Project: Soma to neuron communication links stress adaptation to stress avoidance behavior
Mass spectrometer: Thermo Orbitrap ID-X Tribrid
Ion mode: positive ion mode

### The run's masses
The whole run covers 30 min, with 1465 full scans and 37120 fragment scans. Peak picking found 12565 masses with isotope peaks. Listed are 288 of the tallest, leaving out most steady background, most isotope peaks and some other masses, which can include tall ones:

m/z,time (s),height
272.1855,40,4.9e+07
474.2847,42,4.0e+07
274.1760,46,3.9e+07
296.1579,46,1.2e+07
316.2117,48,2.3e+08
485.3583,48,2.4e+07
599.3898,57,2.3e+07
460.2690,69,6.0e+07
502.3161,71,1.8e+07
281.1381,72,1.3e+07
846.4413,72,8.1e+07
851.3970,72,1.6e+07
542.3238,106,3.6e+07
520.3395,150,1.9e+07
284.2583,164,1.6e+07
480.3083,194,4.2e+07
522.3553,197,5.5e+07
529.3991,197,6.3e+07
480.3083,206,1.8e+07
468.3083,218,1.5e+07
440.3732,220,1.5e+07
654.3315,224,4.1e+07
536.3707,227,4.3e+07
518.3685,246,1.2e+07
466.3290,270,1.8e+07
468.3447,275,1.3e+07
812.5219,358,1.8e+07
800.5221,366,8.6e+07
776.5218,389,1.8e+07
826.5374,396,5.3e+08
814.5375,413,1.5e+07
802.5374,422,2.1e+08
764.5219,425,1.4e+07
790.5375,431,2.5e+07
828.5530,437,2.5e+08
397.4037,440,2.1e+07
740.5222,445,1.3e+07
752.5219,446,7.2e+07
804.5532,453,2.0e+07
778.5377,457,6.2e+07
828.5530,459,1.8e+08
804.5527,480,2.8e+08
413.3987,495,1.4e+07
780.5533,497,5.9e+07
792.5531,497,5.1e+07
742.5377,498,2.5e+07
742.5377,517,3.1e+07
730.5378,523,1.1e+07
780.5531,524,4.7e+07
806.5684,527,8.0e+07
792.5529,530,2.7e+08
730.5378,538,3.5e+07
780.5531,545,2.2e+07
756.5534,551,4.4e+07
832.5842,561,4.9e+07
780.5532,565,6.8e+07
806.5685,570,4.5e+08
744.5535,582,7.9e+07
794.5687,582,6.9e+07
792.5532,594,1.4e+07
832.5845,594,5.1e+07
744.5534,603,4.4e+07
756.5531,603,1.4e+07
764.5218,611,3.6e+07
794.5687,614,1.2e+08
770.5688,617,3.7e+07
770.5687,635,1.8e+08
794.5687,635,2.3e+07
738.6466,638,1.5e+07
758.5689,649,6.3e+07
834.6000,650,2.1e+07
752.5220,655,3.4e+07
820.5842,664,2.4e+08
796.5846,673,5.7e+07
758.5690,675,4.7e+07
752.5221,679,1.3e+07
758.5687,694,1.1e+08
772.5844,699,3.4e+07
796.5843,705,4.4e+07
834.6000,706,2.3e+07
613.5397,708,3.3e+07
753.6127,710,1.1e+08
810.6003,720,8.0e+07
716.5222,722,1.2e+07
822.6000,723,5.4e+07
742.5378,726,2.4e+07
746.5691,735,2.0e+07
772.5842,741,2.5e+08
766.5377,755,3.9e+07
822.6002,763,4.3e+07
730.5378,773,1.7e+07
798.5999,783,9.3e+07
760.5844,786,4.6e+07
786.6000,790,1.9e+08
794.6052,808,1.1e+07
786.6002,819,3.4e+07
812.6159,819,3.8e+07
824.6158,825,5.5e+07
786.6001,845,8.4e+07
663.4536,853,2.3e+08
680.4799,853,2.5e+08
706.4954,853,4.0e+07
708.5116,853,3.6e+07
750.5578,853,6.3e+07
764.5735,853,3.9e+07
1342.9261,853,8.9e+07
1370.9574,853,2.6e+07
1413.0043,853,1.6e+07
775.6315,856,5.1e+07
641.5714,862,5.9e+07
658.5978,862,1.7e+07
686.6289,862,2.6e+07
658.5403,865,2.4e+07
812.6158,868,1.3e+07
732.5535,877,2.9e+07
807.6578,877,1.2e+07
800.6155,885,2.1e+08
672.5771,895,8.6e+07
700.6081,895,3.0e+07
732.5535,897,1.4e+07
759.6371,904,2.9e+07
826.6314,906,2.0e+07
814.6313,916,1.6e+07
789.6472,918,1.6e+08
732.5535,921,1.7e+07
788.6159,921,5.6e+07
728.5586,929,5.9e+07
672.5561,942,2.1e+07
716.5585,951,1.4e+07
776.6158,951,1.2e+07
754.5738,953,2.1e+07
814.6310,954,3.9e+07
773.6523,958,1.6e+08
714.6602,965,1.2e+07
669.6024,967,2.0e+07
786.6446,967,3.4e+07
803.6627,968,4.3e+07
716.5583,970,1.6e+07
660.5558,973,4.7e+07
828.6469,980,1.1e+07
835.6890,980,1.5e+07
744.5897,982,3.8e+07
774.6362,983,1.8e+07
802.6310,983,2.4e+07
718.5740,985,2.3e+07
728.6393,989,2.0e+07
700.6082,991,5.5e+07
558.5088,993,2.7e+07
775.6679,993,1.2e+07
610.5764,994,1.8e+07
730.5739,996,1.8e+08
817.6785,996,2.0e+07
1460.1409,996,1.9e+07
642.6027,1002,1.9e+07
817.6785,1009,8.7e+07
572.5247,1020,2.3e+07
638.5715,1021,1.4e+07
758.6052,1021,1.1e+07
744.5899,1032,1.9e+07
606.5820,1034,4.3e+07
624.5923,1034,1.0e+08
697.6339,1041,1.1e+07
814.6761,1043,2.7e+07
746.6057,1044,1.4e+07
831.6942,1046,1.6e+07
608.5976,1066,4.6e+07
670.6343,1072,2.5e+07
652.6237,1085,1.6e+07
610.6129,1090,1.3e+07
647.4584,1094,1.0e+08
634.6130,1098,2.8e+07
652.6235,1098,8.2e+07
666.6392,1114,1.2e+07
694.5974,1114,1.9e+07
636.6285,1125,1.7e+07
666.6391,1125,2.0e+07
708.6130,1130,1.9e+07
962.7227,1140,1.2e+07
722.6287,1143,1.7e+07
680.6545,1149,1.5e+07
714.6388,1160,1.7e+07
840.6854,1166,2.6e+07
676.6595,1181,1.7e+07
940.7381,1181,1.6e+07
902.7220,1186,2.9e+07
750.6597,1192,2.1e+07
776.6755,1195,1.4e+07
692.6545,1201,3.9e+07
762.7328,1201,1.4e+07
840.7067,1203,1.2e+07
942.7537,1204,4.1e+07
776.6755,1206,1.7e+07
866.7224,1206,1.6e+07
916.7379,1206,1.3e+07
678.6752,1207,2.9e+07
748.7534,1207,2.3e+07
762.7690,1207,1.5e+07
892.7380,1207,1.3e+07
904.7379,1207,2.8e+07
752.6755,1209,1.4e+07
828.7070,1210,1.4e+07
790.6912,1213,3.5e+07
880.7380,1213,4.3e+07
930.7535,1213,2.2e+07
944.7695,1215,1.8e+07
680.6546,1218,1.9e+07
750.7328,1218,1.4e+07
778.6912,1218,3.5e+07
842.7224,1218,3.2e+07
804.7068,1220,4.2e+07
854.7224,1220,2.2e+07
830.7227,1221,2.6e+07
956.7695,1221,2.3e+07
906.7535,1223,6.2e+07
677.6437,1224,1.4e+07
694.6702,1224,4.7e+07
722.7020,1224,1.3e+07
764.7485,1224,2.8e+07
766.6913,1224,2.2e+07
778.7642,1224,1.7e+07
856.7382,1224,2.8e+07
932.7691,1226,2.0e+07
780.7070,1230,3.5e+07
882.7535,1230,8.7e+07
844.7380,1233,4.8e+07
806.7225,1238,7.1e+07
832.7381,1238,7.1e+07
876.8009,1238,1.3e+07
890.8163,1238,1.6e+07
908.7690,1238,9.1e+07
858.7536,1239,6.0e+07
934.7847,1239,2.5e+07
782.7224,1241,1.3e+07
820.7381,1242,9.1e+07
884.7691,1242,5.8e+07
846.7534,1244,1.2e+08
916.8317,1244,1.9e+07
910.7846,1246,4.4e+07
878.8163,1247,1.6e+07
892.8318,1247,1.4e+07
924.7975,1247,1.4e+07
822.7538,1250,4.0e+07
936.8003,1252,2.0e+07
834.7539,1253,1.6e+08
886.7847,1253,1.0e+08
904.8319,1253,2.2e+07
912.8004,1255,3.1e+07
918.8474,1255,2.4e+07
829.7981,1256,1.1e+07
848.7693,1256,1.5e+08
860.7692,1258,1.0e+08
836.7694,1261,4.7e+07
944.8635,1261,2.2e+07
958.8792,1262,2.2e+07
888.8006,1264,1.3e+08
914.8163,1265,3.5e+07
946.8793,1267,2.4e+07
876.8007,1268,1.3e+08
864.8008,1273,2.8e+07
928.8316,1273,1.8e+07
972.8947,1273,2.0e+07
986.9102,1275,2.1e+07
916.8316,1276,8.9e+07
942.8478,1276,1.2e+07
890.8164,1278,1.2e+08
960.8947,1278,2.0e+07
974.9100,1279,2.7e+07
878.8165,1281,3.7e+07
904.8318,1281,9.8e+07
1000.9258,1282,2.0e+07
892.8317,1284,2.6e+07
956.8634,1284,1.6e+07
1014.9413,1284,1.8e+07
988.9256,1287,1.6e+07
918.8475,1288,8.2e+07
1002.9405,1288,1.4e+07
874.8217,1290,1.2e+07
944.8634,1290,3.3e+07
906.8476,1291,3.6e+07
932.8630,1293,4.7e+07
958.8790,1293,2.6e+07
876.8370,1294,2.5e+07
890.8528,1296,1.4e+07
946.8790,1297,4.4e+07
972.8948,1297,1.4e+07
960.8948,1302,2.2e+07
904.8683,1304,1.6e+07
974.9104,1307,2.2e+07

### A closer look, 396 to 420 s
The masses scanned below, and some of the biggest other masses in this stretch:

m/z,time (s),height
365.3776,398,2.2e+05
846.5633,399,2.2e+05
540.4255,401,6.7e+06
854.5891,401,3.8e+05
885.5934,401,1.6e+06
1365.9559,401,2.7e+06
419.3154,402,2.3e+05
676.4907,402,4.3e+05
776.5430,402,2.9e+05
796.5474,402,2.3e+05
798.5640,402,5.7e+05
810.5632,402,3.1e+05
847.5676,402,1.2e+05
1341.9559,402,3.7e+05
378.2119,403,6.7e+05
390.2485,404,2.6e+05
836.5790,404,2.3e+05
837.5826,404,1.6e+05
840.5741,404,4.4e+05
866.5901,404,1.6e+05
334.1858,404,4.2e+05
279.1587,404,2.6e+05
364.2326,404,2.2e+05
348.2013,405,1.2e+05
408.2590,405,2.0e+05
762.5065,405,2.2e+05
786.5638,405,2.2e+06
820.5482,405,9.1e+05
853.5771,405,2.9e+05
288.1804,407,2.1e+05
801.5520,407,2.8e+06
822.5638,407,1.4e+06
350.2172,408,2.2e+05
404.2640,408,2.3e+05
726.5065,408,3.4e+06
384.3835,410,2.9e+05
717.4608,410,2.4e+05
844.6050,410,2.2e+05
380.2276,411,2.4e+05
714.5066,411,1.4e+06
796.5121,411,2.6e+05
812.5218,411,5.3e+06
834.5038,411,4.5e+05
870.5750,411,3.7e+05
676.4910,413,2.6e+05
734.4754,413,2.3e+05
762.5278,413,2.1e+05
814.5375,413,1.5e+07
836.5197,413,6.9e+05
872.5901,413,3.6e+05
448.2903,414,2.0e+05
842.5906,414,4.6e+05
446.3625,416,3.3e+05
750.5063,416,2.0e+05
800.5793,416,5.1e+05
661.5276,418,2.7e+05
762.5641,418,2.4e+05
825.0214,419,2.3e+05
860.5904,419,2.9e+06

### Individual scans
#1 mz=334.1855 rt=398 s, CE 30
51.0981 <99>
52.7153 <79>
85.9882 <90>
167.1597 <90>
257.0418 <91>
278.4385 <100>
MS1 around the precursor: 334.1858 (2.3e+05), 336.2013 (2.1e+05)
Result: Best ion formula, uncertain: C15H28NO7+. A better scan would help confirm this. Much of the strong signal is not assigned to this ion.

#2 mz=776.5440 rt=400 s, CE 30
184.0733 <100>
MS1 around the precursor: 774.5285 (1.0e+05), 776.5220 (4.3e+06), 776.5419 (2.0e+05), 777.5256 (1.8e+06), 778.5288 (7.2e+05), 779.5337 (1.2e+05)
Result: Tentatively the lipid PS 35:1 (C41H78NO10P, [M+H]+). (p = 0.68) The spectrum may be mixed.
Peaks:
  m/z 184.0733 C5H15NO4P+

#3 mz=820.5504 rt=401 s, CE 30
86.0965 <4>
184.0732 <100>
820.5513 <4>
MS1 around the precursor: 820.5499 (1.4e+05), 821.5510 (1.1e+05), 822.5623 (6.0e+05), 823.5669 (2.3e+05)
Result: Likely the lipid PC 38:7;O (C46H78NO9P, [M+H]+). (p = 0.89).
Peaks:
  m/z 86.0965 C5H12N+
  m/z 184.0732 C5H15NO4P+
  m/z 820.5513 C46H79NO9P+ precursor

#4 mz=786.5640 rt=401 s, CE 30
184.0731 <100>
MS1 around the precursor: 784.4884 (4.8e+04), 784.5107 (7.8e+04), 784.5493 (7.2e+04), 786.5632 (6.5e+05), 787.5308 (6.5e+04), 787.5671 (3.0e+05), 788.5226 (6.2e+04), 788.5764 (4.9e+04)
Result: Best ion formula, uncertain: C43H81NO9P+.
Peaks:
  m/z 184.0731 C5H15NO4P+

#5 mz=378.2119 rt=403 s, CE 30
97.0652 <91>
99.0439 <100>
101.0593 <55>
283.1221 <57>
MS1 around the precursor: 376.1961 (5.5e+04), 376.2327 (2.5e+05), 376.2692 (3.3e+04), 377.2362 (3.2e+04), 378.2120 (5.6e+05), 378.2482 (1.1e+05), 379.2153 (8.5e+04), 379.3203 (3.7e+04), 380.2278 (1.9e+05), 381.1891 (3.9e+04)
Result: Best ion formula, uncertain: C17H32NO8+. (p = 0.52).
Peaks:
  m/z 97.0652 C6H9O+
  m/z 99.0439 C5H7O2+
  m/z 101.0593 C5H9O2+

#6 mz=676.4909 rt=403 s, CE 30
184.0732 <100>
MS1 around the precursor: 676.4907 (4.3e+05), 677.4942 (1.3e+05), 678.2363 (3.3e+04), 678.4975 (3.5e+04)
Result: Ion C36H71NO8P+, likely [M+H]+ of C36H70NO8P; structure open. (p = 0.91). Class: Glycerophospholipids.
Peaks:
  m/z 184.0732 C5H15NO4P+

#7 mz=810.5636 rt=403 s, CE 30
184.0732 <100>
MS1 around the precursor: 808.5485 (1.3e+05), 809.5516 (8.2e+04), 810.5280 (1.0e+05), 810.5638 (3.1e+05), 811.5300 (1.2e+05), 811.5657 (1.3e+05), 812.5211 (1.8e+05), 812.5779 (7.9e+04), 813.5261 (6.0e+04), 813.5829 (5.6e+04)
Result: Best ion formula, uncertain: C45H81NO9P+.
Peaks:
  m/z 184.0732 C5H15NO4P+

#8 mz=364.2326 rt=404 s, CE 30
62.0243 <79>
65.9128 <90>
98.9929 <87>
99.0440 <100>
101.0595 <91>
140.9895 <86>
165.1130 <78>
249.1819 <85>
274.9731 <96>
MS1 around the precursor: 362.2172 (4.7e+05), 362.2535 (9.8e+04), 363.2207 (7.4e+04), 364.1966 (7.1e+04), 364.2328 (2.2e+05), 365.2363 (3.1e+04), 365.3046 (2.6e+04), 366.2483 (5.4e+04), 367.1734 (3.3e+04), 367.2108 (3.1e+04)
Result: Best ion formula, uncertain: C17H34NO7+. This ion alone may not settle the call.

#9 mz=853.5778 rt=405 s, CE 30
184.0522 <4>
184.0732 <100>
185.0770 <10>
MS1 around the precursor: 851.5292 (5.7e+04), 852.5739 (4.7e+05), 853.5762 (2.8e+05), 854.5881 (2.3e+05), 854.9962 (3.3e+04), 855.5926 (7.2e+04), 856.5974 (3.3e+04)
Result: The ion is C47H83NO10P+. What was isolated is the M+1 isotope of that ion. (p = 0.97)

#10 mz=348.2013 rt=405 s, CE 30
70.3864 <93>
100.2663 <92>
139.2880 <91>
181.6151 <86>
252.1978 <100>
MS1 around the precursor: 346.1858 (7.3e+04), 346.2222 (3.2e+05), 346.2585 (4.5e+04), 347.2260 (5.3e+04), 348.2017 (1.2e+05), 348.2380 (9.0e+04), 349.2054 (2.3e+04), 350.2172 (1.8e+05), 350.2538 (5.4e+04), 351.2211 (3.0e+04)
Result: Best ion formula, uncertain: C16H30NO7+. This ion alone may not settle the call. Much of the strong signal is not assigned to this ion.

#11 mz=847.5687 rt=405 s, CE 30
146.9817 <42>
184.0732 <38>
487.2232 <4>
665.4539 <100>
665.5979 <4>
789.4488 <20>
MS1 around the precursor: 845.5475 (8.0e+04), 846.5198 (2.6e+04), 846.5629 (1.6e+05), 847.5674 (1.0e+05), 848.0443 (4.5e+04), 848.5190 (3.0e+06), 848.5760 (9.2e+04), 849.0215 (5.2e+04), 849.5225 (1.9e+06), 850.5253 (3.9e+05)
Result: Likely the lipid PC 40:8;O (C48H80NO9P, [M+H]+). What was isolated is the M+1 isotope of that ion. (p = 0.70)

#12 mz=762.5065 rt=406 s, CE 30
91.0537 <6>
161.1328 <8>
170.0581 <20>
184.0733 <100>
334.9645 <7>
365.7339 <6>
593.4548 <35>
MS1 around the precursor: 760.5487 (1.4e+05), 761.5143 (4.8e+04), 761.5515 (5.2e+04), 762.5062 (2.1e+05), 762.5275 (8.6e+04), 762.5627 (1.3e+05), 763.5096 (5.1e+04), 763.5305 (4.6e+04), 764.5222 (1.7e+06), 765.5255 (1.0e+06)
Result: Tentatively CCC=CCC=CCC=CCC=CCCCCC(=O)OCC(COP(=O)(O)OCCN(C)C)OC(=O)CCCCCCCC=CCC=CCC=CCC or a related isomer (C43H72NO8P, [M+H]+). (p = 0.52) Class: Glycerophospholipids. The spectrum may be mixed.
Peaks:
  m/z 91.0537 C7H7+
  m/z 161.1328 C12H17+
  m/z 170.0581 C4H13NO4P+
  m/z 184.0733 C5H15NO4P+
  m/z 593.4548 C39H61O4+

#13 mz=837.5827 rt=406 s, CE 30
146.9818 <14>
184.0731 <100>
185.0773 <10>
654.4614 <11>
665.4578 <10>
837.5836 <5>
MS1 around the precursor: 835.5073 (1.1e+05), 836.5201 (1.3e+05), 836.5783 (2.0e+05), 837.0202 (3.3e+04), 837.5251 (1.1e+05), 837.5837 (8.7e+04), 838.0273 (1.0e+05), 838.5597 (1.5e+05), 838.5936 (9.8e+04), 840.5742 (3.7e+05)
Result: Best ion formula, uncertain: C47H83NO9P+. The spectrum may be mixed.

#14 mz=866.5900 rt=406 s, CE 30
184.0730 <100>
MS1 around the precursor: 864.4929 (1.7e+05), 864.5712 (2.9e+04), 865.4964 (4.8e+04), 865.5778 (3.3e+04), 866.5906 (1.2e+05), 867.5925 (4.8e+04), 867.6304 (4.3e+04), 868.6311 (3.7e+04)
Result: The ion is C48H85NO10P+. (p = 0.93). Class: Glycerophospholipids.
Peaks:
  m/z 184.0730 C5H15NO4P+

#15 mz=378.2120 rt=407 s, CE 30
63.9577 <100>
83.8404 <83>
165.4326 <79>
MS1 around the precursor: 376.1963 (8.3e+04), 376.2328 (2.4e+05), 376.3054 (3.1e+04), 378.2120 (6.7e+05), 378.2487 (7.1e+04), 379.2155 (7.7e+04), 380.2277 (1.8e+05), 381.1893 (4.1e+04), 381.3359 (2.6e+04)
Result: Best ion formula, uncertain: C17H32NO8+. A better scan would help confirm this. Much of the strong signal is not assigned to this ion.

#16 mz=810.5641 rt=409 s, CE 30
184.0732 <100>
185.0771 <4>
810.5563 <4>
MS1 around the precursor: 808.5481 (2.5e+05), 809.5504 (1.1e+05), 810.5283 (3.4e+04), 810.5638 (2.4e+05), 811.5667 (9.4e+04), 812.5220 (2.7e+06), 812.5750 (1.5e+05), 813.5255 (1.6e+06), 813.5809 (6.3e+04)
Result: Best ion formula, uncertain: C45H81NO9P+.
Peaks:
  m/z 184.0732 C5H15NO4P+
  m/z 810.5563 C45H81NO9P+ precursor

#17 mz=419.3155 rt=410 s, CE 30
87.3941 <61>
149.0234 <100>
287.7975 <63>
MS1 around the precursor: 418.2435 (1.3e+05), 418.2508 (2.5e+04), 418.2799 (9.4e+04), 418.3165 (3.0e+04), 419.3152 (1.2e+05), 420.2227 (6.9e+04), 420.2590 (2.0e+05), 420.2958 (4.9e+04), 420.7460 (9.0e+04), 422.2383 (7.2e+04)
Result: The ion is C26H43O4+. A better scan would help confirm this. Much of the strong signal is not assigned to this ion.

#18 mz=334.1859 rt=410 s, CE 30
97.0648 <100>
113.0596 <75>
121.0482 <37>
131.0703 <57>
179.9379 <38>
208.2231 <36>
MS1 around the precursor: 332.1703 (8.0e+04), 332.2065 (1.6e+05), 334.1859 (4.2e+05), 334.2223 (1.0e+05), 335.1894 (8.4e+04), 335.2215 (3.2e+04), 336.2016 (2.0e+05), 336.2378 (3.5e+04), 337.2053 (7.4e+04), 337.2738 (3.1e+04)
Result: Ion C15H28NO7+, likely [M+NH4]+ of C15H24O7; structure open. A better scan would help confirm this. (p = 0.75).
Peaks:
  m/z 97.0648 C6H9O+
  m/z 113.0596 C6H9O2+
  m/z 131.0703 C6H11O3+

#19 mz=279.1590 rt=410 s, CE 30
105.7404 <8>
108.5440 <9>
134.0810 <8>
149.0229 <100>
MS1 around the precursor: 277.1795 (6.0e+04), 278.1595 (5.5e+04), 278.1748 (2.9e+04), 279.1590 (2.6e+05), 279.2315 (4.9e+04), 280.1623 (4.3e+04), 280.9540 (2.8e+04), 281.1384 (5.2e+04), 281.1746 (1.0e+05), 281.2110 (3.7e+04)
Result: The ion is C16H23O4+. (p = 0.98). Class: Benzene and substituted derivatives. A better scan would help confirm this.
Chance of each structure for C16H22O4 [M+H]+:
  Dibutyl phthalate, CCCCOC(=O)c1ccccc1C(=O)OCCCC 0.23
  Diisobutyl phthalate, CC(C)COC(=O)c1ccccc1C(=O)OCC(C)C 0.11
  Octyl hydrogen phthalate, CCCCCCCCOC(=O)c1ccccc1C(=O)O 0.08
  not listed 0.58
Peaks:
  m/z 149.0229 C8H5O3+

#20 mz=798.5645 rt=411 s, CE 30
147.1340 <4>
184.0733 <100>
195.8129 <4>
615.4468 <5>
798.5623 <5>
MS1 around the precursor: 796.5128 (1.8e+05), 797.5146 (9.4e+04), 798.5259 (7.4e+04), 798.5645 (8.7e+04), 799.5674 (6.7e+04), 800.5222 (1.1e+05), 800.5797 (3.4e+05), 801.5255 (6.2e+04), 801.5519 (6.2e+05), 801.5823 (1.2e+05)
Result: Ion C44H81NO9P+, likely [M+H]+ of C44H80NO9P; structure open. (p = 0.82). Class: Glycerophospholipids.
Peaks:
  m/z 184.0733 C5H15NO4P+
  m/z 798.5623 C44H81NO9P+ precursor

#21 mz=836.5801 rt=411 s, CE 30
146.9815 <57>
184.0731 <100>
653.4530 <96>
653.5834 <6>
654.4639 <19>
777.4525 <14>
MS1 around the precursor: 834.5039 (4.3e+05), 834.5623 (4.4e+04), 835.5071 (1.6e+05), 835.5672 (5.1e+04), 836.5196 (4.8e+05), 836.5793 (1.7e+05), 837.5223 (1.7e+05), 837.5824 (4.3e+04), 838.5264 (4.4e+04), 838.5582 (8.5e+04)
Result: Best ion formula, uncertain: C47H83NO9P+. A better scan would help confirm this. (p = 0.88) The spectrum may be mixed.
Peaks:
  m/z 184.0731 C5H15NO4P+
  m/z 653.4530 C37H66O7P+
  m/z 653.5834 C44H77O3+
  m/z 654.4639 C44H62O4+•

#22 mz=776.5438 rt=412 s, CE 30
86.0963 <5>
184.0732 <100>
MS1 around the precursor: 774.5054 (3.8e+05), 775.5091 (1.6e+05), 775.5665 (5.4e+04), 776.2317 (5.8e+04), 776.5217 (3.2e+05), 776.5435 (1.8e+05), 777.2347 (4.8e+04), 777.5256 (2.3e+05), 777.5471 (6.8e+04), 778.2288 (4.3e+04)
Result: Tentatively the lipid PS 35:1 (C41H78NO10P, [M+H]+). (p = 0.68) The spectrum may be mixed.
Peaks:
  m/z 86.0963 C5H12N+
  m/z 184.0732 C5H15NO4P+

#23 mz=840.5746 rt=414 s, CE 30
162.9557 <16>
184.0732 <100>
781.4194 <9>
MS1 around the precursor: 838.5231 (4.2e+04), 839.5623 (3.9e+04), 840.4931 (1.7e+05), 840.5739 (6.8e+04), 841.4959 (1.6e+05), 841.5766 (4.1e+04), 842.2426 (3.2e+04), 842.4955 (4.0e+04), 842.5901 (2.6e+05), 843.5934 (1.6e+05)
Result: Best ion formula, uncertain: C46H83NO10P+. (p = 0.62) The spectrum may be mixed.
Peaks:
  m/z 184.0732 C5H15NO4P+

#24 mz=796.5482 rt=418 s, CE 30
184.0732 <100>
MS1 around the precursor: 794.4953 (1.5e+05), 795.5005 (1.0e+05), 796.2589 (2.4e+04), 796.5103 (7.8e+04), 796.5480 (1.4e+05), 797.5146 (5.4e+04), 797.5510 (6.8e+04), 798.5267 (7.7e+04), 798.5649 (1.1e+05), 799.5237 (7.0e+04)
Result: Best ion formula, uncertain: C42H80NNaO9P+. This ion alone may not settle the call. (p = 0.84)

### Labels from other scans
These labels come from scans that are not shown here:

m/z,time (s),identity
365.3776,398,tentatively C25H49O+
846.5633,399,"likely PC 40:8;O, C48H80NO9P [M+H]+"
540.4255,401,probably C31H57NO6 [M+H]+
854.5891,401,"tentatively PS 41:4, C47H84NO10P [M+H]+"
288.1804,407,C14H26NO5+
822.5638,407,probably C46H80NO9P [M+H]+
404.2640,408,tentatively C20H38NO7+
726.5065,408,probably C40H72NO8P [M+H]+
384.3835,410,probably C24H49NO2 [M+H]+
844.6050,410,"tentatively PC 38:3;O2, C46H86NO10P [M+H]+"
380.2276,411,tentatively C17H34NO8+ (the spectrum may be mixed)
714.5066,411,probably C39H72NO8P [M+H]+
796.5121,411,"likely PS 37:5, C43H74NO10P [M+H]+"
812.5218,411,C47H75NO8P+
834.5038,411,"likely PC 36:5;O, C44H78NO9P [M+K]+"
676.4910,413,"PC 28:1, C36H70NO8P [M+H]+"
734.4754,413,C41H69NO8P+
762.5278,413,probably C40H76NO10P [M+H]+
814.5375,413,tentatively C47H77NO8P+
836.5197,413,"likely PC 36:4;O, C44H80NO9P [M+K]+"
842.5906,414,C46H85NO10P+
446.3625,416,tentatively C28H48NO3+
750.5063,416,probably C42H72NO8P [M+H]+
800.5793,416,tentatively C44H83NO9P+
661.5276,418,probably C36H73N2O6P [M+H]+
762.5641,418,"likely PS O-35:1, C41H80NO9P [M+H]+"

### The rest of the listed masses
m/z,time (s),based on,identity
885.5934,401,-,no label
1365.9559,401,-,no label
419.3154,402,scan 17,probably C26H43O4+ (the spectrum may be mixed)
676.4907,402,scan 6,probably C36H70NO8P [M+H]+
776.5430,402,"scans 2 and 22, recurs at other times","tentatively PS 35:1, C41H78NO10P [M+H]+ (the spectrum may be mixed) (perhaps background, or a peak's tail)"
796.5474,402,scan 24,tentatively C42H80NNaO9P+
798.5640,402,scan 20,probably C44H80NO9P [M+H]+
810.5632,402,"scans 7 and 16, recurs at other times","tentatively C45H81NO9P+ (perhaps background, or a peak's tail)"
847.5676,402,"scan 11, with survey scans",probably an isotope peak of 846.5633
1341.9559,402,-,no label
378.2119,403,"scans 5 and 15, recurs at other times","tentatively C17H32NO8+ (perhaps background, or a peak's tail)"
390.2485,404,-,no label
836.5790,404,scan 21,tentatively C47H83NO9P+ (the spectrum may be mixed)
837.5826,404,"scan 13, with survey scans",probably an isotope peak of 836.5790
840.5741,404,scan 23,tentatively C46H83NO10P+ (the spectrum may be mixed)
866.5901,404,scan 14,C48H85NO10P+
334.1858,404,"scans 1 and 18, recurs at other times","probably C15H24O7 [M+NH4]+ (perhaps background, or a peak's tail)"
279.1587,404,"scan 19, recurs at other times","probably C16H23O4+ (perhaps background, or a peak's tail)"
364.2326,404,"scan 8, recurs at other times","tentatively C17H34NO7+ (perhaps background, or a peak's tail)"
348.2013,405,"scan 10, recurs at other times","tentatively C16H30NO7+ (the spectrum may be mixed) (perhaps background, or a peak's tail)"
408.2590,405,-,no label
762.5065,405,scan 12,"tentatively CCC=CCC=CCC=CCC=CCCCCC(=O)OCC(COP(=O)(O)OCCN(C)C)OC(=O)CCCCCCCC=CCC=CCC=CCC or an isomer, C43H72NO8P [M+H]+ (the spectrum may be mixed)"
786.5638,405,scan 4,tentatively C43H81NO9P+
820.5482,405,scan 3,"likely PC 38:7;O, C46H78NO9P [M+H]+"
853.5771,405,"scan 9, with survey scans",probably an isotope peak of 852.5738
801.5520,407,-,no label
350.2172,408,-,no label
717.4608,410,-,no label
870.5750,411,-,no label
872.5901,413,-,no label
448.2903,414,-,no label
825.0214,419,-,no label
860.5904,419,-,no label